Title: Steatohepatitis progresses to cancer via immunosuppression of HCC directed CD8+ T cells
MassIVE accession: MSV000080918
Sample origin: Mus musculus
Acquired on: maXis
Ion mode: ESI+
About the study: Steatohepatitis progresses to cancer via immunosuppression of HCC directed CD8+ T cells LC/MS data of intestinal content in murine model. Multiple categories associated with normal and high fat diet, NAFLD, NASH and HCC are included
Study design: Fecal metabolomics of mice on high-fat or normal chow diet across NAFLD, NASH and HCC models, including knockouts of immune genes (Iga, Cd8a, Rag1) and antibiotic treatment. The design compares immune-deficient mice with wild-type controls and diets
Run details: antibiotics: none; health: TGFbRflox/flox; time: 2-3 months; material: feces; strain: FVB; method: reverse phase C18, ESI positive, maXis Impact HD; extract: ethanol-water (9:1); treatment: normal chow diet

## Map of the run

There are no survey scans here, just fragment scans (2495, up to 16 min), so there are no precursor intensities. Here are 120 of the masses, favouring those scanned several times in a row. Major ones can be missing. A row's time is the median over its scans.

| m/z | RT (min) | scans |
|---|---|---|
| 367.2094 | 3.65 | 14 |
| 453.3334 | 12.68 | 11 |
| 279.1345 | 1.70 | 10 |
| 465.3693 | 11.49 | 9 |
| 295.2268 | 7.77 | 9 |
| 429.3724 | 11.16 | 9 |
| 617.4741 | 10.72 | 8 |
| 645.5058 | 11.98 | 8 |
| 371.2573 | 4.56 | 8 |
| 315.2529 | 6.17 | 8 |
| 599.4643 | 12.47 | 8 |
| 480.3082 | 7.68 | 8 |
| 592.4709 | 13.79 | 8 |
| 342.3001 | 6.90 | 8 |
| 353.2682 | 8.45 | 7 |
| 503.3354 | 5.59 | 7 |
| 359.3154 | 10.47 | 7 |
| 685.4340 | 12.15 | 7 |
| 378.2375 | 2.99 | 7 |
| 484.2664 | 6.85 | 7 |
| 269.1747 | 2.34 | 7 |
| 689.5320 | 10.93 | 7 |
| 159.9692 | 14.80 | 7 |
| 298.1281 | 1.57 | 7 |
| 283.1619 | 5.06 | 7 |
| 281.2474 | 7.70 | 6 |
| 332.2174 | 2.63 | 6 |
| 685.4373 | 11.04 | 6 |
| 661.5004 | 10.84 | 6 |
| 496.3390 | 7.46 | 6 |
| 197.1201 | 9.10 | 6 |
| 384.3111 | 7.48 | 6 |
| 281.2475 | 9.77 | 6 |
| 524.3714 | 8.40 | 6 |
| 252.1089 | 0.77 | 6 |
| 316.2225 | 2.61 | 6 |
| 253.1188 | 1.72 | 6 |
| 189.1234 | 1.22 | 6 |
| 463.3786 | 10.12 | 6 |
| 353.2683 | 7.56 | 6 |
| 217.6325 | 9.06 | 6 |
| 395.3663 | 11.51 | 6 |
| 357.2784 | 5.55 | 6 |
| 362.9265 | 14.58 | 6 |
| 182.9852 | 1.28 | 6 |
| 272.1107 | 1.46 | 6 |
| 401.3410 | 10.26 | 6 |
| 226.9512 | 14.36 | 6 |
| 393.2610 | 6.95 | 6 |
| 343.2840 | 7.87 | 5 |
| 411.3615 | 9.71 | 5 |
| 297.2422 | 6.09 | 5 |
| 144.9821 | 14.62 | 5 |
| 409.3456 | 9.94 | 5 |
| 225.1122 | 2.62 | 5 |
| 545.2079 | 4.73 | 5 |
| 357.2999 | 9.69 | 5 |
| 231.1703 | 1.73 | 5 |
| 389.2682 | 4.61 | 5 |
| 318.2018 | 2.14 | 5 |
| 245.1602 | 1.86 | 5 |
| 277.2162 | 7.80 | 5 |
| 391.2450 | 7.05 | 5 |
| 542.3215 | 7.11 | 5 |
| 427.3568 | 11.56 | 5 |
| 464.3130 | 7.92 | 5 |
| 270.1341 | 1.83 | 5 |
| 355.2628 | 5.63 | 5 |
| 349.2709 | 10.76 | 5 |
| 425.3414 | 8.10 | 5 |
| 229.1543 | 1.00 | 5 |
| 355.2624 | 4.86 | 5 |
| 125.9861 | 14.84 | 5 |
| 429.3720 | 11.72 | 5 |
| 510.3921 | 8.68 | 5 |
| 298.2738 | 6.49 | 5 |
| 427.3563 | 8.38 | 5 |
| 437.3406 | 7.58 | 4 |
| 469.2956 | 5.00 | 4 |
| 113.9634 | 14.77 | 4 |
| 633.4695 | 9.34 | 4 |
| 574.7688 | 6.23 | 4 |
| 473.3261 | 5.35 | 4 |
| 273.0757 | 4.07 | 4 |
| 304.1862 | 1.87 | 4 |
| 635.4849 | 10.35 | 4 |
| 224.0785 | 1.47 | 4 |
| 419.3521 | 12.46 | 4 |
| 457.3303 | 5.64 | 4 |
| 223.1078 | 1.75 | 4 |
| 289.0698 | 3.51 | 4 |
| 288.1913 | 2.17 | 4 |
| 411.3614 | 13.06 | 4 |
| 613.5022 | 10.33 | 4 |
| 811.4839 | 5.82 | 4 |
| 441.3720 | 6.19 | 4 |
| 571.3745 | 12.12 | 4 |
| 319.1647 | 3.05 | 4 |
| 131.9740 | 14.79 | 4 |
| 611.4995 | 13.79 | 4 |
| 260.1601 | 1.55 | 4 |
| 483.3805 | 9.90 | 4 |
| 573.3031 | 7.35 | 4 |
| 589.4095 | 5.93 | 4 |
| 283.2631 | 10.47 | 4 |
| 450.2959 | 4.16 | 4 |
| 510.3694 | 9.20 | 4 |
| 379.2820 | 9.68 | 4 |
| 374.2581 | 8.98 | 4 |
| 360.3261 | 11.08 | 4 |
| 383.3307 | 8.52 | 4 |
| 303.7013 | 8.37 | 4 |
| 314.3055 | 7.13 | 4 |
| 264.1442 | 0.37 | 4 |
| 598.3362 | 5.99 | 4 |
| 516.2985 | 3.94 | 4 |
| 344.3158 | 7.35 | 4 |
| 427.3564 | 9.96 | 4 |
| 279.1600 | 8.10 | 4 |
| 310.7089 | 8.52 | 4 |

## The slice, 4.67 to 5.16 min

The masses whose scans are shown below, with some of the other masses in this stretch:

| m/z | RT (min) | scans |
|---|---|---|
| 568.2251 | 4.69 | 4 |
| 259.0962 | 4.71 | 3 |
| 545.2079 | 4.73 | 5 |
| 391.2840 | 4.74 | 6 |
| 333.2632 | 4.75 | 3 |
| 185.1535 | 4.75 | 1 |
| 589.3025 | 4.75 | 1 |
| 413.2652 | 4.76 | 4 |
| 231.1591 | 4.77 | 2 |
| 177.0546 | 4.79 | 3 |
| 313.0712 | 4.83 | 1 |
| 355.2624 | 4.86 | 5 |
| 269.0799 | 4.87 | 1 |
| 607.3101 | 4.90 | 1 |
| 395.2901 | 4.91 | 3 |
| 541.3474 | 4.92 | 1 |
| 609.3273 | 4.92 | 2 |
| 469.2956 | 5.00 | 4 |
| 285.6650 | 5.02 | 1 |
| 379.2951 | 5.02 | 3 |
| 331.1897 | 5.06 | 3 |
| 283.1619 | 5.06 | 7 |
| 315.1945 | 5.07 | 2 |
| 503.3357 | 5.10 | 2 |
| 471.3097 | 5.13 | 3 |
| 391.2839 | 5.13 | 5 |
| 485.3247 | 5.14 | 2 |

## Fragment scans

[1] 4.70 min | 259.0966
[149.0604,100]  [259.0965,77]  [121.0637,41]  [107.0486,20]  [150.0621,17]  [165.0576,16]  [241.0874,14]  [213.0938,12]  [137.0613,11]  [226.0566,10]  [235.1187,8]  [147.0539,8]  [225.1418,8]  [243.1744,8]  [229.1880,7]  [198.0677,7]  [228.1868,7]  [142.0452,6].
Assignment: Likely formula C15H14O4 ([M+H]+, ion C15H15O4+).

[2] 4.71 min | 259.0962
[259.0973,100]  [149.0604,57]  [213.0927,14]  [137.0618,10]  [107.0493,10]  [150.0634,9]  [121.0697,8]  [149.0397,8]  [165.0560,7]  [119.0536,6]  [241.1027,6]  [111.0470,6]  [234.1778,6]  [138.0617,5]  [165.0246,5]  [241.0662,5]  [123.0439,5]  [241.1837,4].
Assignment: Likely formula C15H14O4 ([M+H]+, ion C15H15O4+).

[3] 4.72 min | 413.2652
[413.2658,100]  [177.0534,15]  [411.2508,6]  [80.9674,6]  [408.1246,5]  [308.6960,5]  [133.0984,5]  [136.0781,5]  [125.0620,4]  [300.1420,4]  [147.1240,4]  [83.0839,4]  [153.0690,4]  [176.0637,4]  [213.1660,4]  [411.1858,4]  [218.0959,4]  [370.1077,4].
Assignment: Best ion formula, uncertain: C24H38NaO4+. A better scan would help confirm this.

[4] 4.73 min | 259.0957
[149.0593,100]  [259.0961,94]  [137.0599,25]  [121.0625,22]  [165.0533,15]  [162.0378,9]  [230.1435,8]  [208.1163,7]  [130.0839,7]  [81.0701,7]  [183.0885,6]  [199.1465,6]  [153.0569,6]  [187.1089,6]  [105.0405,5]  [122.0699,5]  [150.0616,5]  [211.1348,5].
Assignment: Likely formula C15H14O4 ([M+H]+, ion C15H15O4+). A better scan would help confirm this. (p = 0.78).
Fragment ions:
- 81.0701 = C6H9+
- 137.0599 = C8H9O2+
- 149.0593 = C9H9O2+
- 165.0533 = C9H9O3+ loss of C6H6O
- 259.0961 = C15H15O4+ (precursor)
Chance of each structure for C15H14O4 [M+H]+:
- 0.07 Demethylvestitol, Oc1ccc(C2COc3cc(O)ccc3C2)c(O)c1
- 0.05 3'-Hydroxyequol, Oc1ccc2c(c1)OCC(c1ccc(O)c(O)c1)C2
- 0.88 not listed

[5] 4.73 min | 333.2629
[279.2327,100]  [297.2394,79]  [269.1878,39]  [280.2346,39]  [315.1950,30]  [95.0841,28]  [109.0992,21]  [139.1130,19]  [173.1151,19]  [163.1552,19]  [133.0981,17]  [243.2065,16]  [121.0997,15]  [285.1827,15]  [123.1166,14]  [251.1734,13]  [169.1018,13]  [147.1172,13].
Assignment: Composition C18H37O5+; not identified further. A better scan would help confirm this.

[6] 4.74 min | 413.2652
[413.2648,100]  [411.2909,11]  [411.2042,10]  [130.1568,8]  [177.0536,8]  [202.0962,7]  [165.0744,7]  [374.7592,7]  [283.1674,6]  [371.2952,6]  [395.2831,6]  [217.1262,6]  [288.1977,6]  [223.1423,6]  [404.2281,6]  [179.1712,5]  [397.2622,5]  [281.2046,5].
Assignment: Best ion formula, uncertain: C24H38NaO4+. A better scan would help confirm this.

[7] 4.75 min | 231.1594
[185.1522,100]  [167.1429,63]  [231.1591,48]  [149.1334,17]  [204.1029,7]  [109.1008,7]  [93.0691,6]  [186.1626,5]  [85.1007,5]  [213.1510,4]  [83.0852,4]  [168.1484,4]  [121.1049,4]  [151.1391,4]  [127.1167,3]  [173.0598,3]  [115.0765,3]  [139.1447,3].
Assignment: Likely formula C12H22O4 ([M+H]+, ion C12H23O4+). A better scan would help confirm this. (p = 0.76).
Fragment ions:
- 85.1007 = C6H13+
- 93.0691 = C7H9+
- 109.1008 = C8H13+
- 167.1429 = C11H19O+ loss of CH2O2 + H2O
- 185.1522 = C11H21O2+ loss of CH2O2
- 231.1591 = C12H23O4+ (precursor)

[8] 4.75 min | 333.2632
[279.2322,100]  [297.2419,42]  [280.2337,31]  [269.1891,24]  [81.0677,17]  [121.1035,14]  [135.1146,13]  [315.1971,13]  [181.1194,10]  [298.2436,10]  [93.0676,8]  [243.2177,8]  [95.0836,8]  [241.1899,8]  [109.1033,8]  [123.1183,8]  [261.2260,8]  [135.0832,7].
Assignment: Likely formula C18H36O5 ([M+H]+, ion C18H37O5+). (p = 0.72). Likely class: Fatty Acyls.
Fragment ions:
- 279.2322 = C18H31O2+ loss of 3 H2O
- 297.2419 = C18H33O3+ loss of 2 H2O
Chance of each structure for C18H36O5 [M+H]+:
- 0.04 9,10,12-trihydroxyoctadecanoic acid, CCCCCCC(O)CC(O)C(O)CCCCCCCC(=O)O
- 0.04 Isophloionolic acid, O=C(O)CCCCCCCC(O)C(O)CCCCCCCCO
- 0.03 9,10,13-trihydroxystearic acid, CCCCCC(O)CCC(O)C(O)CCCCCCCC(=O)O
- 0.89 not listed

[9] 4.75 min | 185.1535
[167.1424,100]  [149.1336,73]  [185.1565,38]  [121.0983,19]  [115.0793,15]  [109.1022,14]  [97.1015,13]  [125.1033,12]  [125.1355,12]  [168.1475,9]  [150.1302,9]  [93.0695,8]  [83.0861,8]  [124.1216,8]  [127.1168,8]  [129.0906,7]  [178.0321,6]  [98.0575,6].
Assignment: Composition C11H21O2+; not identified further. A better scan would help confirm this.

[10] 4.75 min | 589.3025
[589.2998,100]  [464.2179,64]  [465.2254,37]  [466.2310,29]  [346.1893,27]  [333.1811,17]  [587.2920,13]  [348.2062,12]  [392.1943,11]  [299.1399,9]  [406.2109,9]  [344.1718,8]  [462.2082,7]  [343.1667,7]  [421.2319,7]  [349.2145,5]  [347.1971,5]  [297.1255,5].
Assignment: Likely formula C33H40N4O6 ([M+H]+, ion C33H41N4O6+). (p = 0.83). Likely class: Tetrapyrroles and derivatives.
Fragment ions:
- 299.1399 = C20H17N3+•
- 333.1811 = C18H25N2O4+
- 343.1667 = C22H21N3O+•
- 344.1718 = C19H24N2O4+•
- 346.1893 = C22H24N3O+
- 348.2062 = C22H26N3O+
- 349.2145 = C24H29O2+
- 392.1943 = C23H26N3O3+
- 406.2109 = C24H28N3O3+
- 421.2319 = C22H33N2O6+
- 464.2179 = C26H30N3O5+
- 465.2254 = C28H33O6+
- 466.2310 = C26H32N3O5+
- 589.2998 = C33H41N4O6+ (precursor)
Chance of each structure for C33H40N4O6 [M+H]+:
- 0.13 CC=C1C(=CC2=NC(=Cc3[nH]c(CC4NC(=O)C(CC)=C4C)c(C)c3CCC(=O)O)C(CCC(=O)O)=C2C)NC(=O)C1C (in silico)
- 0.87 not listed

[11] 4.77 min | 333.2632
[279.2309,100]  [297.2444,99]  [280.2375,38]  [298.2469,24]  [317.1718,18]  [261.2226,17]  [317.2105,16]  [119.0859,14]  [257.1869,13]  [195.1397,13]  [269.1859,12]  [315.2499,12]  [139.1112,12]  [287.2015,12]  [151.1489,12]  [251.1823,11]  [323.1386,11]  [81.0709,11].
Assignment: Likely formula C18H36O5 ([M+H]+, ion C18H37O5+).

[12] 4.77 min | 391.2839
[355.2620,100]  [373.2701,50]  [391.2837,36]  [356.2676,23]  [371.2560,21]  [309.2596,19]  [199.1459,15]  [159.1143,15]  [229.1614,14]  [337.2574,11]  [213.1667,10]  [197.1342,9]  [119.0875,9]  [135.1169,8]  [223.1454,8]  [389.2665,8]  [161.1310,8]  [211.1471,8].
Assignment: Composition C24H39O4+; not identified further. A better scan would help confirm this.

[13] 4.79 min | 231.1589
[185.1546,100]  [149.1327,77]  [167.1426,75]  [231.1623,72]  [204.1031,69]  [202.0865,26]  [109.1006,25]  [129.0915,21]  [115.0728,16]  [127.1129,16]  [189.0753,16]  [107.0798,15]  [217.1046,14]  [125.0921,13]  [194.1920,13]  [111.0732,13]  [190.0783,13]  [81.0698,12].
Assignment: Mass differences fit CH2O2 + H2O to 167.1426. Fragments with one fitting formula: 167.1426 C11H19O+, 109.1006 C8H13+, 81.0698 C6H9+.

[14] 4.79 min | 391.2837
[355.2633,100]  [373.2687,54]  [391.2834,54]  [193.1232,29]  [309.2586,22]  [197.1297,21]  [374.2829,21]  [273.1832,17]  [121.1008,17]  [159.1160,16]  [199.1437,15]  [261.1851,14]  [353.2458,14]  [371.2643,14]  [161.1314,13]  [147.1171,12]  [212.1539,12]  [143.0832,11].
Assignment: Composition C24H39O4+; not identified further.

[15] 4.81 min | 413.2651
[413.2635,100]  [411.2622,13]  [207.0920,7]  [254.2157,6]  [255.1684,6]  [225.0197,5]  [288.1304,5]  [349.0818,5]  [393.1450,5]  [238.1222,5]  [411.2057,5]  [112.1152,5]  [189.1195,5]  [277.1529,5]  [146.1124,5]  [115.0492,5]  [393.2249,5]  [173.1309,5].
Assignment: Best ion formula, uncertain: C24H38NaO4+. A better scan would help confirm this.

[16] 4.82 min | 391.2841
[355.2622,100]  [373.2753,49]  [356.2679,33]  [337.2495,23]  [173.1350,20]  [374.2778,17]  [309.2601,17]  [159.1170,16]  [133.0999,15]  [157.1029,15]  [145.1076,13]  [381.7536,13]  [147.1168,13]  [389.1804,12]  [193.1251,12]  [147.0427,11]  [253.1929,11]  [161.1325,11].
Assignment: Composition C24H39O4+; not identified further.

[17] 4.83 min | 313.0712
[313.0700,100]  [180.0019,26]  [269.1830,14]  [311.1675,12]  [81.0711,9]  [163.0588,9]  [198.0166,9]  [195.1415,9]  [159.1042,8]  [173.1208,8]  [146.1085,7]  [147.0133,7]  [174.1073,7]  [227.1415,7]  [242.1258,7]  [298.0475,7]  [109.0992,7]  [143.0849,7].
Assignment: Fragments with one fitting formula: 143.0849 C11H11+.

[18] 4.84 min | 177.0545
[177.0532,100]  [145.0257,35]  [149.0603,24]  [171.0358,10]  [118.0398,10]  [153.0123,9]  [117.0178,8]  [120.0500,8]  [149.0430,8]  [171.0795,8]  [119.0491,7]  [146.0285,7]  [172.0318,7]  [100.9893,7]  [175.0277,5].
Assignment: Likely formula C10H8O3 ([M+H]+, ion C10H9O3+).

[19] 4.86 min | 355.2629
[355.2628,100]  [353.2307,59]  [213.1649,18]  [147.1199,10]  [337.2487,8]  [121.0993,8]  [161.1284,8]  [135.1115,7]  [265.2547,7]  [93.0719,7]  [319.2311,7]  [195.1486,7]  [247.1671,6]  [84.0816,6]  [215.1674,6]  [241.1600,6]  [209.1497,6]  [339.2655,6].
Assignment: No annotation.

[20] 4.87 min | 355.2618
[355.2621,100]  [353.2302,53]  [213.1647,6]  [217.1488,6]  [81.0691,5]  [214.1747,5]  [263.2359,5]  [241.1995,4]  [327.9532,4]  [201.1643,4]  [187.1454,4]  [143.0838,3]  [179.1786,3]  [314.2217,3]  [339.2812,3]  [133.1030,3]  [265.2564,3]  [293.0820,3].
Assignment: Best ion formula, uncertain: C24H35O2+. A better scan would help confirm this.

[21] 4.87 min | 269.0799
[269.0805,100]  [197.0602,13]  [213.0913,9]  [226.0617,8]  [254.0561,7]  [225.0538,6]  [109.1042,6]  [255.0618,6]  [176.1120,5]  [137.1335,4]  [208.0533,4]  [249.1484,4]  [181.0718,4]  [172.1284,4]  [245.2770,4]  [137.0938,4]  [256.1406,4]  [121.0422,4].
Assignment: Composition C16H13O4+; not identified further. A better scan would help confirm this.

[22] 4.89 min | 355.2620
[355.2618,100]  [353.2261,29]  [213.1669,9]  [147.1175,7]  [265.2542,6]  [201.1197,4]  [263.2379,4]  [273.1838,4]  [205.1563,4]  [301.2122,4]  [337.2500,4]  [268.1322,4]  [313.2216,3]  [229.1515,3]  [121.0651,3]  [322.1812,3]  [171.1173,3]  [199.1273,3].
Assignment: Best ion formula, uncertain: C24H35O2+. A better scan would help confirm this.

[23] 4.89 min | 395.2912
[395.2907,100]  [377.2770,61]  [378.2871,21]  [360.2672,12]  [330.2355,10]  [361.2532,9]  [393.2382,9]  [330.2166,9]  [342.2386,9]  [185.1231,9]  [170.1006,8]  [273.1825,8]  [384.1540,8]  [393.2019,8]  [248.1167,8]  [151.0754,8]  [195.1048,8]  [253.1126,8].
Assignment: Best ion formula, uncertain: C22H39N2O4+. A better scan would help confirm this.

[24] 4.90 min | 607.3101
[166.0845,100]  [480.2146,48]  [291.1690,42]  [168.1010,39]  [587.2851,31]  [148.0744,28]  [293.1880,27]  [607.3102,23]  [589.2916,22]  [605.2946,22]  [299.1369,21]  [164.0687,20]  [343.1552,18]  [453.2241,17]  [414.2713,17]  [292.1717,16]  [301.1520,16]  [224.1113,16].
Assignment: Best ion formula, uncertain: C33H43N4O7+. A better scan would help confirm this. (p = 0.73).
Fragment ions:
- 148.0744 = C9H10NO+
- 164.0687 = C7H8N4O+•
- 166.0845 = C7H10N4O+•
- 168.1010 = C9H14NO2+
- 291.1690 = C16H23N2O3+
- 293.1880 = C19H23N3+•
- 301.1520 = C14H23NO6+•
- 343.1552 = C21H19N4O+
- 453.2241 = C25H31N3O5+•
- 480.2146 = C31H30NO4+
- 607.3102 = C33H43N4O7+ (precursor)

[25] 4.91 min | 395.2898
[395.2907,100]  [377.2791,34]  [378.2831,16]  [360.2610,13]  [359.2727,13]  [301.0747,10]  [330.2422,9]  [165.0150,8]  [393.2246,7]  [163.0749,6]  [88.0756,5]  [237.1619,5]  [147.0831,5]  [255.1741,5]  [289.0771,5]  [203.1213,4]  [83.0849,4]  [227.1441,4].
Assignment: Best ion formula, uncertain: C22H39N2O4+.

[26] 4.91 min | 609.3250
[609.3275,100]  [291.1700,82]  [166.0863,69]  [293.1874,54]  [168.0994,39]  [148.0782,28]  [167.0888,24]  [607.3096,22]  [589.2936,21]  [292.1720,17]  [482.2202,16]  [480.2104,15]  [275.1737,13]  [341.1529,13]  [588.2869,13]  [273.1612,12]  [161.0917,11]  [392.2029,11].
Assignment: Best ion formula, uncertain: C33H45N4O7+. A better scan would help confirm this. (p = 0.74).
Fragment ions:
- 161.0917 = C6H13N2O3+
- 166.0863 = C9H12NO2+
- 168.0994 = C7H12N4O+•
- 275.1737 = C16H23N2O2+
- 291.1700 = C16H23N2O3+
- 293.1874 = C19H23N3+•
- 341.1529 = C24H21O2+
- 392.2029 = C19H28N4O5+•
- 480.2104 = C26H30N3O6+
- 482.2202 = C30H30N2O4+•
- 609.3275 = C33H45N4O7+ (precursor)
Chance of each structure for C33H44N4O7 [M+H]+:
- 0.19 CCC1=C(C)C(Cc2[nH]c(Cc3[nH]c(CC4NC(=O)C(C)=C4CCO)c(C)c3CCC(=O)O)c(CCC(=O)O)c2C)NC1=O
- 0.03 CC=C1C(=O)NC(Cc2[nH]c(Cc3[nH]c(=CC4NC(=O)C(C)C4CC)c(=CO)c3CCC(=O)O)c(CCC(=O)O)c2C)C1C
- 0.03 CCC1C(=O)NC(Cc2[nH]c(Cc3[nH]c(C=C4NC(=O)C(C)C4CC)c(C)c3CCC(=O)O)c(CCC(=O)O)c2C)C1=CO
- 0.75 not listed

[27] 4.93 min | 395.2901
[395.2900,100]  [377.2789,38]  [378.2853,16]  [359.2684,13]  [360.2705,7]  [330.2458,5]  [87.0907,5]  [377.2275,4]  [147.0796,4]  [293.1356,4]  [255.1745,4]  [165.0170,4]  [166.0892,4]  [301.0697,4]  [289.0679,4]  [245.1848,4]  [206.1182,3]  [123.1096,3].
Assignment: Best ion formula, uncertain: C22H39N2O4+. (p = 0.89).
Fragment ions:
- 87.0907 = C4H11N2+
- 147.0796 = C10H11O+
- 165.0170 = C8H5O4+
- 245.1848 = C12H25N2O3+
- 359.2684 = C22H35N2O2+ loss of 2 H2O
- 377.2789 = C22H37N2O3+ loss of H2O
- 378.2853 = C22H38N2O3+•
- 395.2900 = C22H39N2O4+ (precursor)

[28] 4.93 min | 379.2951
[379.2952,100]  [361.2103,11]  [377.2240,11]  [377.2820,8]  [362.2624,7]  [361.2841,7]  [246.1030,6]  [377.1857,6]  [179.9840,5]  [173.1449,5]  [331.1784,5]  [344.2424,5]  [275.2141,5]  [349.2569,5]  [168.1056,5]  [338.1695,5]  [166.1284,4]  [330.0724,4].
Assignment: Best ion formula, uncertain: C22H39N2O3+. A better scan would help confirm this.

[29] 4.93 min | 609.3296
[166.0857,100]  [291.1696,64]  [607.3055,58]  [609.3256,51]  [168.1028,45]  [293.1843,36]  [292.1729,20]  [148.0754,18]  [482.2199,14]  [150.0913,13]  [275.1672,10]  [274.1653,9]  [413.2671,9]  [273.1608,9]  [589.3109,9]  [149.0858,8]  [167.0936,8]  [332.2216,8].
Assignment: Likely formula C33H44N4O7 ([M+H]+, ion C33H45N4O7+). (p = 0.79).
Fragment ions:
- 148.0754 = C9H10NO+
- 150.0913 = C9H12NO+
- 166.0857 = C9H12NO2+
- 275.1672 = C20H21N+•
- 291.1696 = C16H23N2O3+
- 293.1843 = C16H25N2O3+
- 332.2216 = C20H30NO3+
- 413.2671 = C26H37O4+
- 482.2199 = C30H30N2O4+•
- 609.3256 = C33H45N4O7+ (precursor)

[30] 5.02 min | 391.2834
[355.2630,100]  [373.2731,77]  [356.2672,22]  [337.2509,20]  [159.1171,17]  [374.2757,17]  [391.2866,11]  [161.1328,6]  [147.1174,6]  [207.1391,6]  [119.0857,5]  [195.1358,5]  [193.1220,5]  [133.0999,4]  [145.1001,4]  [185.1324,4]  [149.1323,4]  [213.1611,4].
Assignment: Likely cholic acid, CC(CCC(=O)O)C1CCC2C3C(O)CC4CC(O)CCC4(C)C3CC(O)C12C or a close isomer (C24H40O5, [M+H-H2O]+). (p = 0.75). Likely class: Steroids and steroid derivatives.
Fragment ions:
- 119.0857 = C9H11+
- 133.0999 = C10H13+
- 145.1001 = C11H13+
- 147.1174 = C11H15+
- 159.1171 = C12H15+
- 161.1328 = C12H17+
- 193.1220 = C12H17O2+
- 337.2509 = C24H33O+ loss of 3 H2O
- 355.2630 = C24H35O2+ loss of 2 H2O
- 373.2731 = C24H37O3+ loss of H2O
- 391.2866 = C24H39O4+ (precursor)
Chance of each structure:
- 0.36 cholic acid, CC(CCC(=O)O)C1CCC2C3C(O)CC4CC(O)CCC4(C)C3CC(O)C12C as [M+H-H2O]+
- 0.04 CC(CCC(=O)O)C1CCC2C3CCC4CC(O)CCC4(C)C34OC4CC12C as [M+H]+
- 0.04 3beta-Hydroxy-11-oxo-5beta-cholan-24-oic Acid, CC(CCC(=O)O)C1CCC2C3CCC4CC(O)CCC4(C)C3C(=O)CC12C as [M+H]+
- 0.04 CC(CCC(=O)O)C1CCC2C3C(O)CC4CC(O)CCC4(C)C3C(O)CC12C as [M+H-H2O]+
- 0.04 3alpha,12alpha,15alpha-Trihydroxy-5beta-cholan-24-oic Acid, CC(CCC(=O)O)C1CC(O)C2C3CCC4CC(O)CCC4(C)C3CC(O)C12C as [M+H-H2O]+
- 0.48 not listed

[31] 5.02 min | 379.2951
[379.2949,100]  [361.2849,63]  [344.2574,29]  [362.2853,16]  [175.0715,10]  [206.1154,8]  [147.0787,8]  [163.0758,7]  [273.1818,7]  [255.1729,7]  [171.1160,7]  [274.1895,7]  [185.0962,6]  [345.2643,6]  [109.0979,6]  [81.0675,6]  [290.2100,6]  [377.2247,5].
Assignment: Best ion formula, uncertain: C22H39N2O3+. A better scan would help confirm this. (p = 0.87).
Fragment ions:
- 163.0758 = C10H11O2+
- 171.1160 = C13H15+
- 185.0962 = C13H13O+
- 290.2100 = C18H28NO2+ loss of C4H11NO
- 344.2574 = C22H34NO2+ loss of H2O + NH3
- 361.2849 = C22H37N2O2+ loss of H2O
- 379.2949 = C22H39N2O3+ (precursor)

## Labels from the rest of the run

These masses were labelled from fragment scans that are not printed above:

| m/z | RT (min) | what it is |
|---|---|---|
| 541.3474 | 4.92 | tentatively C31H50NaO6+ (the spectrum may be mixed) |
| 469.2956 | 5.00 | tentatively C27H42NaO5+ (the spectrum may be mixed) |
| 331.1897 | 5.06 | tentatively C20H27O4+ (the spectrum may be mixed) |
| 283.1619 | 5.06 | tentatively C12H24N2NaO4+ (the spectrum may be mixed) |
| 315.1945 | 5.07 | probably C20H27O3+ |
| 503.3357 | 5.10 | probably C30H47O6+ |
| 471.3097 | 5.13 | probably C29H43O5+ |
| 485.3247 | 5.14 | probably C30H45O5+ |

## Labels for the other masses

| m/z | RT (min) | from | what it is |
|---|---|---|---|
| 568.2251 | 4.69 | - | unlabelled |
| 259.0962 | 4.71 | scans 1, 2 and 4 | probably C15H14O4 [M+H]+ |
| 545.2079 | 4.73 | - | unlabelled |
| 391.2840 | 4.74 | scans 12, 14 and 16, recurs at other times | probably C24H39O4+ (perhaps background, or a peak's tail) |
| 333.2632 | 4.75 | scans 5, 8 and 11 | probably C18H36O5 [M+H]+ |
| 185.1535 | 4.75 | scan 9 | probably C11H21O2+ |
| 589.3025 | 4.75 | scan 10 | probably C33H40N4O6 [M+H]+ |
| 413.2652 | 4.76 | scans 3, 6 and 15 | tentatively C24H38NaO4+ |
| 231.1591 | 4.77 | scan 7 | probably C12H22O4 [M+H]+ |
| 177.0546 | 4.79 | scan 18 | probably C10H8O3 [M+H]+ |
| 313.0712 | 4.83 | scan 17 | unlabelled |
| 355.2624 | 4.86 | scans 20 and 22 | tentatively C24H35O2+ |
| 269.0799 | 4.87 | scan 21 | probably C16H13O4+ |
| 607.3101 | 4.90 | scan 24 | tentatively C33H43N4O7+ |
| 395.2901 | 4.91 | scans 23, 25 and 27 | tentatively C22H39N2O4+ |
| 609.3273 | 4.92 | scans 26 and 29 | probably C33H44N4O7 [M+H]+ |
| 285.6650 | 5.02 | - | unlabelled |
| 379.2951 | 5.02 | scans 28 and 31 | tentatively C22H39N2O3+ |
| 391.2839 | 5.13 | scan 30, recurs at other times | likely cholic acid or an isomer, C24H40O5 [M+H-H2O]+ (perhaps background, or a peak's tail) |